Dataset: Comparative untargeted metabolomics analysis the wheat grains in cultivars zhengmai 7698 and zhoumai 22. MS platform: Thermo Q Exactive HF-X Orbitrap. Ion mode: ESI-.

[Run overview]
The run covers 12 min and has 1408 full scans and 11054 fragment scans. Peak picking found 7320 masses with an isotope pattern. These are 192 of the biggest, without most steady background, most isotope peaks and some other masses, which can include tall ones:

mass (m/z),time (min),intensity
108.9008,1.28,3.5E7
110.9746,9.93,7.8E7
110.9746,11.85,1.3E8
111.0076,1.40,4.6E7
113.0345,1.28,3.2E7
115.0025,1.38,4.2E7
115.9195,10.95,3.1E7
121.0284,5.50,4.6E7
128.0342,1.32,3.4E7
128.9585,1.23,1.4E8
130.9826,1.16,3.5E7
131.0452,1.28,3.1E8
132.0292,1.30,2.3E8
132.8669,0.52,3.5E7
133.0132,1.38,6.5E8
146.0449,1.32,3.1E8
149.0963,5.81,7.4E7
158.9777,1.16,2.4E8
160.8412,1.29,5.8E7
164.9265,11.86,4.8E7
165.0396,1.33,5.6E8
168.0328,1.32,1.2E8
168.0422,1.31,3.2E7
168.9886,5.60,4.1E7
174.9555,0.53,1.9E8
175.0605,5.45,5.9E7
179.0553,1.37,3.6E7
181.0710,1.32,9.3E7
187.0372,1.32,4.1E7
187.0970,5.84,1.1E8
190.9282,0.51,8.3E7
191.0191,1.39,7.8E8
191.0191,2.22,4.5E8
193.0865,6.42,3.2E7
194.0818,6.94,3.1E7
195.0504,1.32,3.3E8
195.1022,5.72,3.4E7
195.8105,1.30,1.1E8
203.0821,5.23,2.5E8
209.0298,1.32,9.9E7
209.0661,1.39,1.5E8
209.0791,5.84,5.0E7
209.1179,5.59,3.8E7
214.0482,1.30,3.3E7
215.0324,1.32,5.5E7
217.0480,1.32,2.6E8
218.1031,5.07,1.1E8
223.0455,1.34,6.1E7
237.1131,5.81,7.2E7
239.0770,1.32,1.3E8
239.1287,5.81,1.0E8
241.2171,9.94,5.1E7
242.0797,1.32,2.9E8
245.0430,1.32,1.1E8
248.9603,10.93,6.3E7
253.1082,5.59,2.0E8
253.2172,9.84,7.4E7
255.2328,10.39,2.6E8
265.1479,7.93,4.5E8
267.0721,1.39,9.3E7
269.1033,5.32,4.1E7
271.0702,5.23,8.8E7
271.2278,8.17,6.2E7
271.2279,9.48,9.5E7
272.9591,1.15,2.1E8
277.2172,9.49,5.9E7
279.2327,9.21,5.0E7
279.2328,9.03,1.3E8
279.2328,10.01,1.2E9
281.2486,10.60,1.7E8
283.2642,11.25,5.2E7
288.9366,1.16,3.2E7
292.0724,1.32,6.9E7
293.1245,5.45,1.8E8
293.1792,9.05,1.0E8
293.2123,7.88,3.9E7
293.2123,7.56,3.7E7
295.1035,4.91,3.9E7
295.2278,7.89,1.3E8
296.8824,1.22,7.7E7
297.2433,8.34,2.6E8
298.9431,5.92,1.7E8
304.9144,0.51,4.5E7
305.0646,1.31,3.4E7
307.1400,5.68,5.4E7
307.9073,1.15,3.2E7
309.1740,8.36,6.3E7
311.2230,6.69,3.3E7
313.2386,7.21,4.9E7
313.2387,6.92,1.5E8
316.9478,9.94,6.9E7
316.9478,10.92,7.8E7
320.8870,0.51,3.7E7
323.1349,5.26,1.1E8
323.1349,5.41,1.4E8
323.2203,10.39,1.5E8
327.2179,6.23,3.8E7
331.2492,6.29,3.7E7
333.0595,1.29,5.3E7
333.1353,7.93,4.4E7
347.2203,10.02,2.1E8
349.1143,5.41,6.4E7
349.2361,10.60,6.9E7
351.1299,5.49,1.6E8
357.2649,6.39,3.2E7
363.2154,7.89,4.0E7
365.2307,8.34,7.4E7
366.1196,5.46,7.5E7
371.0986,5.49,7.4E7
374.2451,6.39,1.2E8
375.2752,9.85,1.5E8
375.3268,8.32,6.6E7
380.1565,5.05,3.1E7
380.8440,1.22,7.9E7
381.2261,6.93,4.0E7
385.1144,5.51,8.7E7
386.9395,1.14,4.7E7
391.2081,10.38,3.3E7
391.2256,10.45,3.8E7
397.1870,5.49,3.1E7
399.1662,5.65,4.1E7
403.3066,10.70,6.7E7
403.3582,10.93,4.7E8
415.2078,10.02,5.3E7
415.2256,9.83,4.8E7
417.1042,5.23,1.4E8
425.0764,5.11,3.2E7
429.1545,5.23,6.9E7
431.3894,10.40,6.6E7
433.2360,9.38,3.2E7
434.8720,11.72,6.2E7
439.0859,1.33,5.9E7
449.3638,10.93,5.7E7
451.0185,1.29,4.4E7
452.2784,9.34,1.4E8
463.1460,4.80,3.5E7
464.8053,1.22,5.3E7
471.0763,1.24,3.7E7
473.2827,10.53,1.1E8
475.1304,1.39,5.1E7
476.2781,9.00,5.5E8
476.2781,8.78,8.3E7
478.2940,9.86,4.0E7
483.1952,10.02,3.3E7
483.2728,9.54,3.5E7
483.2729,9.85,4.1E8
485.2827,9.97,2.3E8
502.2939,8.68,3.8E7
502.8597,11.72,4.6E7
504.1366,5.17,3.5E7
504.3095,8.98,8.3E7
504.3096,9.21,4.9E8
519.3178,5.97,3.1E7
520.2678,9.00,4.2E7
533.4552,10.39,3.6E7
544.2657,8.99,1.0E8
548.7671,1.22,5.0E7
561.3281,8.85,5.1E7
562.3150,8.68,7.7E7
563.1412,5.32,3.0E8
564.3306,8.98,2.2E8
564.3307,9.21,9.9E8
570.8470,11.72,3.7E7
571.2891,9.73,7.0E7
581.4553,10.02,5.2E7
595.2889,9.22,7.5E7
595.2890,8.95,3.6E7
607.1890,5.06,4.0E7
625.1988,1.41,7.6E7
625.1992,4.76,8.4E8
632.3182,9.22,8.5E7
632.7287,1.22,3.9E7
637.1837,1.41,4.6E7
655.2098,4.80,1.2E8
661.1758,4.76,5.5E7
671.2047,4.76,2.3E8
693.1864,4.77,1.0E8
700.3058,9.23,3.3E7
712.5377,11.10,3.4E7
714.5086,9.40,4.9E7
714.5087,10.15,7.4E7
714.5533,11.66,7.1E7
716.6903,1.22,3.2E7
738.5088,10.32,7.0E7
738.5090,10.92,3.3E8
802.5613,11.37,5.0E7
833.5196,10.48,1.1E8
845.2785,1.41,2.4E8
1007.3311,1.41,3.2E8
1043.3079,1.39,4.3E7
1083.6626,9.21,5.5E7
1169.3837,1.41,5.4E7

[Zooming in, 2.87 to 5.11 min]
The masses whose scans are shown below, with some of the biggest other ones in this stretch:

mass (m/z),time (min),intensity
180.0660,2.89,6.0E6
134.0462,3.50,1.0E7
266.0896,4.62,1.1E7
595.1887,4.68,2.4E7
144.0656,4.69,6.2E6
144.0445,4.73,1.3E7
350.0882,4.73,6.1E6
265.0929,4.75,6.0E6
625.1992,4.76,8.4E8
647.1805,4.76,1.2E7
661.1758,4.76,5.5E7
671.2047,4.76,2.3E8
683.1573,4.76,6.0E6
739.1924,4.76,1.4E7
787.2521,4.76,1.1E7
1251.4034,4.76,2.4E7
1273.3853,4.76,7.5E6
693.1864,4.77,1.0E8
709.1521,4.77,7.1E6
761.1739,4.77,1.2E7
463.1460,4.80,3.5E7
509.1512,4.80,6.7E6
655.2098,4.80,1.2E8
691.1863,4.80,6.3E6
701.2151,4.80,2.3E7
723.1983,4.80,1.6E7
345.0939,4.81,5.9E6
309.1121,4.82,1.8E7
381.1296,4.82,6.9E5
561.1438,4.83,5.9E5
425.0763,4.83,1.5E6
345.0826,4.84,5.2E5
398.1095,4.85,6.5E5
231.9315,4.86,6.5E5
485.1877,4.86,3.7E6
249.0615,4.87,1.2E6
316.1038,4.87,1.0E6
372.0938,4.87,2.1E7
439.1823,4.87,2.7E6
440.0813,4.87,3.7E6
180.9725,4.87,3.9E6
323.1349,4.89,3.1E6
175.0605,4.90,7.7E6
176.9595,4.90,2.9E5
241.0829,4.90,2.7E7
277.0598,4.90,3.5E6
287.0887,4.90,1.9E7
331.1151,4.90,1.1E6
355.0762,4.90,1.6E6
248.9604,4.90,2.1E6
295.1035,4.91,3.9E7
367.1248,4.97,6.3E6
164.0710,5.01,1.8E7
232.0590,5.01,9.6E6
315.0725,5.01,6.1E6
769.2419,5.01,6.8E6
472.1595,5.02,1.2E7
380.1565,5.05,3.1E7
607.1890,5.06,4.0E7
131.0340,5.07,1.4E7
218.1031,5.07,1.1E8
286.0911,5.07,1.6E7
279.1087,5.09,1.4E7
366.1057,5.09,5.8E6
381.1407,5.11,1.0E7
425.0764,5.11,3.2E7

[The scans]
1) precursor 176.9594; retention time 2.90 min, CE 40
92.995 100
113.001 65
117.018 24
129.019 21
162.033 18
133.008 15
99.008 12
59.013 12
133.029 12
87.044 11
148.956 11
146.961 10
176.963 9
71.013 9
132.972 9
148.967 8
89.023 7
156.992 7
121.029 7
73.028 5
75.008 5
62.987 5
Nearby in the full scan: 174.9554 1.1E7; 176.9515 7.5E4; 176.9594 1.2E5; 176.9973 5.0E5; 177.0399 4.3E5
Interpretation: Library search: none. No confident formula. The spectrum may be mixed.

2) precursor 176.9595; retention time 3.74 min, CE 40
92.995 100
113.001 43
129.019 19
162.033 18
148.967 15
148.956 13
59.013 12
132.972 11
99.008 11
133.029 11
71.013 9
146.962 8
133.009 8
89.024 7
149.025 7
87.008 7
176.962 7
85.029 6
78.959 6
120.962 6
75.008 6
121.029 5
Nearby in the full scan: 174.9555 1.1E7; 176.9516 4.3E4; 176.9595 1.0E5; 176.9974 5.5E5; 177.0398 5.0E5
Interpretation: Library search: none. No confident formula. The spectrum may be mixed.

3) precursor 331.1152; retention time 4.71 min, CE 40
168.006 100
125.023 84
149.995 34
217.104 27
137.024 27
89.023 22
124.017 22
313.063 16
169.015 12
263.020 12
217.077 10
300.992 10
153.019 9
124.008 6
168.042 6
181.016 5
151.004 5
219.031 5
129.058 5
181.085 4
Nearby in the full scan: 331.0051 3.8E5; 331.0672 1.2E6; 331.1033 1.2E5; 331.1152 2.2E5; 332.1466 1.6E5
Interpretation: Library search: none. No confident formula. The spectrum may be mixed.

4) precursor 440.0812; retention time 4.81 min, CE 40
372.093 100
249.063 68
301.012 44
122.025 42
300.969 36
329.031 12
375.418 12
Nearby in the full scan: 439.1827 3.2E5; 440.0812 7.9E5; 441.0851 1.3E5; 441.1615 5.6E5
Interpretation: Tentative composition C16H19NNaO12-. This ion alone may not settle the call.

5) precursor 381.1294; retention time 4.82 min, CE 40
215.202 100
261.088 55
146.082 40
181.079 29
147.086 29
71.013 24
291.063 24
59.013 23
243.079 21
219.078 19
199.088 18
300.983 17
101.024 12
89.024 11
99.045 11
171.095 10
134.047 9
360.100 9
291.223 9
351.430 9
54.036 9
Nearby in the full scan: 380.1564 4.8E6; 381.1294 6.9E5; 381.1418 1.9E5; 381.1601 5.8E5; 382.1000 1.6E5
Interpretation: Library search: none. No confident formula. The spectrum may be mixed.

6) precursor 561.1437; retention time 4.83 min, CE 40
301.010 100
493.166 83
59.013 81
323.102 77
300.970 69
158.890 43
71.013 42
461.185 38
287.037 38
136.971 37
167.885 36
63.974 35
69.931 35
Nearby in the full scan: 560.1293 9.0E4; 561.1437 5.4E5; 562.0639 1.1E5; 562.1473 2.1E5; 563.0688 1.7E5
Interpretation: Tentative composition C21H30NaO16-. This ion alone may not settle the call.

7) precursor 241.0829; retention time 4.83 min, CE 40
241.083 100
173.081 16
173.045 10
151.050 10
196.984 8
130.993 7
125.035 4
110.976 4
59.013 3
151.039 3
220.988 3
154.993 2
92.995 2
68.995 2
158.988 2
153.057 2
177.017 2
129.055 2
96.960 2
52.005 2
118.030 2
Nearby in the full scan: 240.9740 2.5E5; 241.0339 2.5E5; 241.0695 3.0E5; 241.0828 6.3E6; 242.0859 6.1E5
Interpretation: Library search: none. Candidate ion formulas, none certain: C10H13N2O5-, score 0.65. If right, neutral C10H14N2O5, [M-H]-. Under C10H13N2O5-: assigned ions: 177.017 C9H5O4-, 173.081 C8H13O4-, 173.045 C7H9O5-, 151.050 C7H7N2O2-, 151.039 C8H7O3-, 129.055 C6H9O3-, 125.035 C5H5N2O2-, 59.013 C2H3O2-.

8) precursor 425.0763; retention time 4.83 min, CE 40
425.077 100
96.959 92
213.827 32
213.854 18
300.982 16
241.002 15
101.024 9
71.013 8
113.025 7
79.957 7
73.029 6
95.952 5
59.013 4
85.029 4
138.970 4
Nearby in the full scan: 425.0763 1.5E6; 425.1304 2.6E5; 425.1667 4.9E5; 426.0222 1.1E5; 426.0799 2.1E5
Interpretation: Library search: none. No confident formula.

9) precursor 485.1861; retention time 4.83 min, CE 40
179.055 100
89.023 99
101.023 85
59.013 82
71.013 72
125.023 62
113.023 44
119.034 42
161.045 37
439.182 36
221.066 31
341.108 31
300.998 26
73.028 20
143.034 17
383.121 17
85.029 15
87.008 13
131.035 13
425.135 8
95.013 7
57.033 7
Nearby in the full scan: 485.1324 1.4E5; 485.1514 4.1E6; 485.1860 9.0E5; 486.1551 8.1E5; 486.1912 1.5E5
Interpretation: Ion formula C19H33O14-; adduct and structure open. Estimated probability 1.00.
Peaks: 57.033 C3H5O-; 59.013 C2H3O2-; 71.013 C3H3O2-; 73.028 C3H5O2-; 85.029 C4H5O2-; 87.008 C3H3O3-; 89.023 C3H5O3-; 95.013 C5H3O2-; 101.023 C4H5O3-; 113.023 C5H5O3-; 119.034 C4H7O4-; 125.023 C6H5O3-; 143.034 C6H7O4-; 161.045 C6H9O5-; 179.055 C6H11O6-; 221.066 C8H13O7-; 341.108 C12H21O11-

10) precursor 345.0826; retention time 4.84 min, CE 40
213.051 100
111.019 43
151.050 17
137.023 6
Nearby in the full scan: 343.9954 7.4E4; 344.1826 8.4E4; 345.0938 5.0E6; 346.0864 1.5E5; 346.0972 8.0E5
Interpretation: Tentative composition C14H17O10-. This ion alone may not settle the call. Some main peaks are unassigned, so the spectrum may be mixed. The spectrum may be mixed.

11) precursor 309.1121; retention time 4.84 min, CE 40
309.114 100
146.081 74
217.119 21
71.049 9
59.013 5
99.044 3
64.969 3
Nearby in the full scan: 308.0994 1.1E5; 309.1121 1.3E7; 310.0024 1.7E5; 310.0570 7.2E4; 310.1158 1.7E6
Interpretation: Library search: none. Candidate ion formulas, none certain: C13H18N4O3P-, score 0.14.

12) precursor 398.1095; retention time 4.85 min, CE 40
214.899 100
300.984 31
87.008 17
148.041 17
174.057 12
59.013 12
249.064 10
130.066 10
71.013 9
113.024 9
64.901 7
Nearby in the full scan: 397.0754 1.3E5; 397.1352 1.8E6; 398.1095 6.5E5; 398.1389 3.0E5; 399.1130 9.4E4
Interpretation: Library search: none. No confident formula.

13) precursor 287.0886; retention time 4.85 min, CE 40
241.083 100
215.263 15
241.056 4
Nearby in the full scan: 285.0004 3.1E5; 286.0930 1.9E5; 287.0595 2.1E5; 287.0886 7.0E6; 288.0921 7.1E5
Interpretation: Ion formula C11H15N2O7-; adduct and structure open.

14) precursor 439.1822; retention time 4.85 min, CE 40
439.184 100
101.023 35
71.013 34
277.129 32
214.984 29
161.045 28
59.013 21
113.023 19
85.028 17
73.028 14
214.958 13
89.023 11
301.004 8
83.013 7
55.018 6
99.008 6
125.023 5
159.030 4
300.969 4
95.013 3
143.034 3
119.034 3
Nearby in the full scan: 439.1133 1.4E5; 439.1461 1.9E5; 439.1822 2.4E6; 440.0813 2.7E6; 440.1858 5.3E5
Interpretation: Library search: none. No confident formula.

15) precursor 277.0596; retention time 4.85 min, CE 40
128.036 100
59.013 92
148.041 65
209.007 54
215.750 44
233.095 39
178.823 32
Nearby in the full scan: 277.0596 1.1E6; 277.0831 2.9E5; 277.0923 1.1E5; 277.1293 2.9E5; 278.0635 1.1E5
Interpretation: Elutes with scan 13, and the two masses fit one molecule, C10H14N2O5, as [M+HCOO]- there and [M+Cl]- here. The ion is then C10H14ClN2O5-.

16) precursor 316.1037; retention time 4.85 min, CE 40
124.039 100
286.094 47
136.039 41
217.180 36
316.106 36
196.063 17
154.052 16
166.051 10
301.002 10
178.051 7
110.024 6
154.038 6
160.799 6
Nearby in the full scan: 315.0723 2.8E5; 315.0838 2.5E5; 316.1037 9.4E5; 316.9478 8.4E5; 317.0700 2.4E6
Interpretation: C13H18NO8-; most likely C13H19NO8 as [M-H]-. No structure assigned. Estimated probability 0.87.
Peaks: 110.024 C5H4NO2-; 124.039 C6H6NO2-; 136.039 C7H6NO2-

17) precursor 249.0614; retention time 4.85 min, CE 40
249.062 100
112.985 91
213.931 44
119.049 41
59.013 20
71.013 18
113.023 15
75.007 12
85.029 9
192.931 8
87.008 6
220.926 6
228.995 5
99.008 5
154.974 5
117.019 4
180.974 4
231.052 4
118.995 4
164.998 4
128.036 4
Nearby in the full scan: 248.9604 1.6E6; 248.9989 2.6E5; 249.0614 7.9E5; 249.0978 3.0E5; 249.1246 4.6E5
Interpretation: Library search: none. No confident formula. The spectrum may be mixed.

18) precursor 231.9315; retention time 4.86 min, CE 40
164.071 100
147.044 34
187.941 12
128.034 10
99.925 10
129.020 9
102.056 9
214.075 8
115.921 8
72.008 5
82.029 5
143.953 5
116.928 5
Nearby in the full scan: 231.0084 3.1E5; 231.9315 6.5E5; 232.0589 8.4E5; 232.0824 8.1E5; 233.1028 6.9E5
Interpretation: Likely inorganic or metal-containing ion. A better scan would help confirm this. Estimated probability 0.78. The spectrum may be mixed.

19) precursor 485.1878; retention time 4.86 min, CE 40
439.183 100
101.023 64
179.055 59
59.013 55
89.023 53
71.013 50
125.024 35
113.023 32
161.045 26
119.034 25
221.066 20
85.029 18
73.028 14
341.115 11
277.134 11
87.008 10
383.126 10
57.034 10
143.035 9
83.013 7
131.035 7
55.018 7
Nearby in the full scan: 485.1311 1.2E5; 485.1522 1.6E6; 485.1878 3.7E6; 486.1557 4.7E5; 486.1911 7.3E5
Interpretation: Ion formula C19H33O14-; adduct and structure open. Estimated probability 1.00.
Peaks: 55.018 C3H3O-; 57.034 C3H5O-; 59.013 C2H3O2-; 71.013 C3H3O2-; 73.028 C3H5O2-; 83.013 C4H3O2-; 85.029 C4H5O2-; 87.008 C3H3O3-; 89.023 C3H5O3-; 101.023 C4H5O3-; 113.023 C5H5O3-; 119.034 C4H7O4-; 125.024 C6H5O3-; 161.045 C6H9O5-; 179.055 C6H11O6-

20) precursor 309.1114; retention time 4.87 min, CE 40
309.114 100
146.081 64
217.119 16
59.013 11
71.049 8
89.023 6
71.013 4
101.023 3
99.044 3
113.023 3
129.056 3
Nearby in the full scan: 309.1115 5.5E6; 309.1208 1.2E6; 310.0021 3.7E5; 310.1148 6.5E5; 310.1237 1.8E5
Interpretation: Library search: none. No confident formula.

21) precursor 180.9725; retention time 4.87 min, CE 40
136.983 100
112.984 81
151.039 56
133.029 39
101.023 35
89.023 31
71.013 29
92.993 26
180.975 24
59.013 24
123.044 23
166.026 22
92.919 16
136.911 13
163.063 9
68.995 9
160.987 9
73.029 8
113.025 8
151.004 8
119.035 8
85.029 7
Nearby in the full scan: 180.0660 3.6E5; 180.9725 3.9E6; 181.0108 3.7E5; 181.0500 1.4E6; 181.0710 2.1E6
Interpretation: Likely inorganic or metal-containing ion. A better scan would help confirm this. Estimated probability 0.78. The spectrum may be mixed.

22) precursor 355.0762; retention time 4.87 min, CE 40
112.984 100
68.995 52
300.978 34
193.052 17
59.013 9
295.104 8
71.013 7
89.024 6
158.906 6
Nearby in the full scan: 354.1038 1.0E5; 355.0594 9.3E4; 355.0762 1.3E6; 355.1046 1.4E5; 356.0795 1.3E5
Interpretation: Comes out with scan 13, and the two masses fit one molecule, C10H14N2O5, as [M+HCOO]- there and [M+HCOO+HCOONa]- here. Going by this scan only: Ion formula C12H14F3N2O7-; adduct and structure open. This ion alone may not settle the call. Estimated probability 0.96.
Peaks: 59.013 C2H3O2-; 68.995 CF3-; 71.013 C3H3O2-; 89.024 C3H5O3-; 112.984 C2F3O2-; 193.052 C10H8FNO2-•

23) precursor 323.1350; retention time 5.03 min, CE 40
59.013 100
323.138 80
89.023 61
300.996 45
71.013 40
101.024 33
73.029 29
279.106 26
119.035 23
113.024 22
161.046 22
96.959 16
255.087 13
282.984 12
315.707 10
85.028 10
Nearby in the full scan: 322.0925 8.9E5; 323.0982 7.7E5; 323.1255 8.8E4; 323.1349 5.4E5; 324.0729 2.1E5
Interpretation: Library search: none. No confident formula. The spectrum may be mixed.

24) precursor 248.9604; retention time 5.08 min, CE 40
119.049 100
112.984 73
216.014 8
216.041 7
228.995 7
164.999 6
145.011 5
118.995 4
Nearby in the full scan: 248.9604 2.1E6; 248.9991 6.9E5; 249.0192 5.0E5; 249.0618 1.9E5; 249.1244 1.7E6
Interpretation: Probably not a sample metabolite as such: salt cluster ion, C4H4O8Na3-. Estimated probability 0.96. The spectrum may be mixed.

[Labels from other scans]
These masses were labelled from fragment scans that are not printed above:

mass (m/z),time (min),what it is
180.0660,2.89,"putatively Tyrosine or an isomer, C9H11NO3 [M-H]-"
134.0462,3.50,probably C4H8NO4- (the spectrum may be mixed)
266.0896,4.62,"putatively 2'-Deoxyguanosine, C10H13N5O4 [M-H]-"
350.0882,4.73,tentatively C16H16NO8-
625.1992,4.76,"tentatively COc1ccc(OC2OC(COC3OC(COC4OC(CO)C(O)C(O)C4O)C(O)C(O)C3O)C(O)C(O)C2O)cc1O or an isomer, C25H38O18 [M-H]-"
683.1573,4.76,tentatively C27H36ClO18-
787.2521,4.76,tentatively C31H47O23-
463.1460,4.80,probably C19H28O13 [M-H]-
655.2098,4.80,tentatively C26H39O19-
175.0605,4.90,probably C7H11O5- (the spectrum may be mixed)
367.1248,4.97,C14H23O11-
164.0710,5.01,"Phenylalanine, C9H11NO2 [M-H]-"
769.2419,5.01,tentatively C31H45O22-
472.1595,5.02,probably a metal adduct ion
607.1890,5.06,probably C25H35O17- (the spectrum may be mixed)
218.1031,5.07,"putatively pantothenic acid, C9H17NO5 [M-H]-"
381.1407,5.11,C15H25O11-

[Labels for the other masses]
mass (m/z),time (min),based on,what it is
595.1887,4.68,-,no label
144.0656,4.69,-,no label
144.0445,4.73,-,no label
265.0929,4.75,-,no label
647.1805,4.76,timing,probably [M+Na-2H]- of the molecule that gives 625.1992 (C25H38O18)
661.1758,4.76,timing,probably [M+Cl]- of the molecule that gives 625.1992 (C25H38O18)
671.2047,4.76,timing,probably [M+HCOO]- of the molecule that gives 625.1992 (C25H38O18)
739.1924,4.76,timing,probably [M+CF3COO]- of the molecule that gives 625.1992 (C25H38O18)
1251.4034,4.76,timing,probably [2M-H]- of the molecule that gives 625.1992 (C25H38O18)
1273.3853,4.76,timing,probably [2M+Na-2H]- of the molecule that gives 625.1992 (C25H38O18)
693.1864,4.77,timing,probably [M-H+HCOONa]- of the molecule that gives 625.1992 (C25H38O18)
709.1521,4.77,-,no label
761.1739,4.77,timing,probably [M+CF3COO]- of the molecule that gives 683.1573 (tentatively C27H36O18)
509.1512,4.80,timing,probably [M+HCOO]- of the molecule that gives 463.1460 (C19H28O13)
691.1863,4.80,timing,probably [M+Cl]- of the molecule that gives 655.2098 (tentatively C26H40O19)
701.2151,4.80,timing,probably [M+HCOO]- of the molecule that gives 655.2098 (tentatively C26H40O19)
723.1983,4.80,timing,probably [M-H+HCOONa]- of the molecule that gives 655.2098 (tentatively C26H40O19)
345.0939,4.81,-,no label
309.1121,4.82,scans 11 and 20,no label
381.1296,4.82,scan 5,no label
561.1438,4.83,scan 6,tentatively C21H30NaO16-
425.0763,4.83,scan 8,no label
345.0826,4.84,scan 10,tentatively C14H17O10- (the spectrum may be mixed)
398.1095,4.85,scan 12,no label
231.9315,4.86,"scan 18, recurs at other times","probably an inorganic or metal-containing ion (perhaps background, or a peak's tail)"
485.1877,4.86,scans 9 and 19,C19H33O14-
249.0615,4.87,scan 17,no label
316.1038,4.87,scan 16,probably C13H19NO8 [M-H]-
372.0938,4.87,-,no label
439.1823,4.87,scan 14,no label
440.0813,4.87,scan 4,tentatively C16H19NNaO12-
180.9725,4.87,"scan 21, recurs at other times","probably an inorganic or metal-containing ion (perhaps background, or a peak's tail)"
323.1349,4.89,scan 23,no label
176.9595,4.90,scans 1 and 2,no label
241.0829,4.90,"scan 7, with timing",probably [M-H]- of the molecule that gives 287.0887 (C10H14N2O5)
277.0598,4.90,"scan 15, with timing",probably [M+Cl]- of the molecule that gives 287.0887 (C10H14N2O5)
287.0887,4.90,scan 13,"probably C11H15N2O7-, which with 241.0829 and 277.0598 fits [M+HCOO]- of C10H14N2O5"
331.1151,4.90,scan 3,no label
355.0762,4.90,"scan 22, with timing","probably C12H14F3N2O7-, though it may just be [M+HCOO+HCOONa]- of the molecule that gives 287.0887 (C10H14N2O5)"
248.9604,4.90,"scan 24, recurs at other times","probably a salt cluster ion (perhaps background, or a peak's tail)"
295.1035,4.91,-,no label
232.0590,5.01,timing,probably [M-H+HCOONa]- of the molecule that gives 164.0710 (Phenylalanine)
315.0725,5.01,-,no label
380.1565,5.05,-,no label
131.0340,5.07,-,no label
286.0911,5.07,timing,probably [M-H+HCOONa]- of the molecule that gives 218.1031 (putatively pantothenic acid)
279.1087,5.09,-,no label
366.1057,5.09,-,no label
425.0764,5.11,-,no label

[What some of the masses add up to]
- At 4.76 min, 8 masses probably come from one molecule, tentatively COc1ccc(OC2OC(COC3OC(COC4OC(CO)C(O)C(O)C4O)C(O)C(O)C3O)C(O)C(O)C2O)cc1O or an isomer (C25H38O18): 625.1992 [M-H]-, 671.2047 [M+HCOO]-, 661.1758 [M+Cl]-, 647.1805 [M+Na-2H]-, 693.1864 [M-H+HCOONa]-, 739.1924 [M+CF3COO]-, 1251.4034 [2M-H]- and 1273.3853 [2M+Na-2H]-.
- At 4.76 min, 2 masses probably come from one molecule, C27H36O18: 683.1573 [M+Cl]- and 761.1739 [M+CF3COO]-.
- At 4.80 min, 2 masses probably come from one molecule, C19H28O13: 463.1460 [M-H]- and 509.1512 [M+HCOO]-.
- At 4.80 min, 4 masses probably come from one molecule, C26H40O19: 655.2098 [M-H]-, 701.2151 [M+HCOO]-, 691.1863 [M+Cl]- and 723.1983 [M-H+HCOONa]-.
- At 4.90 min, 3 masses probably come from one molecule, C10H14N2O5: 287.0887 [M+HCOO]-, 241.0829 [M-H]- and 277.0598 [M+Cl]-.
- At 5.01 min, 2 masses probably come from one molecule, Phenylalanine (C9H11NO2): 164.0710 [M-H]- and 232.0590 [M-H+HCOONa]-.
- At 5.07 min, 2 masses probably come from one molecule, putatively pantothenic acid (C9H17NO5): 218.1031 [M-H]- and 286.0911 [M-H+HCOONa]-.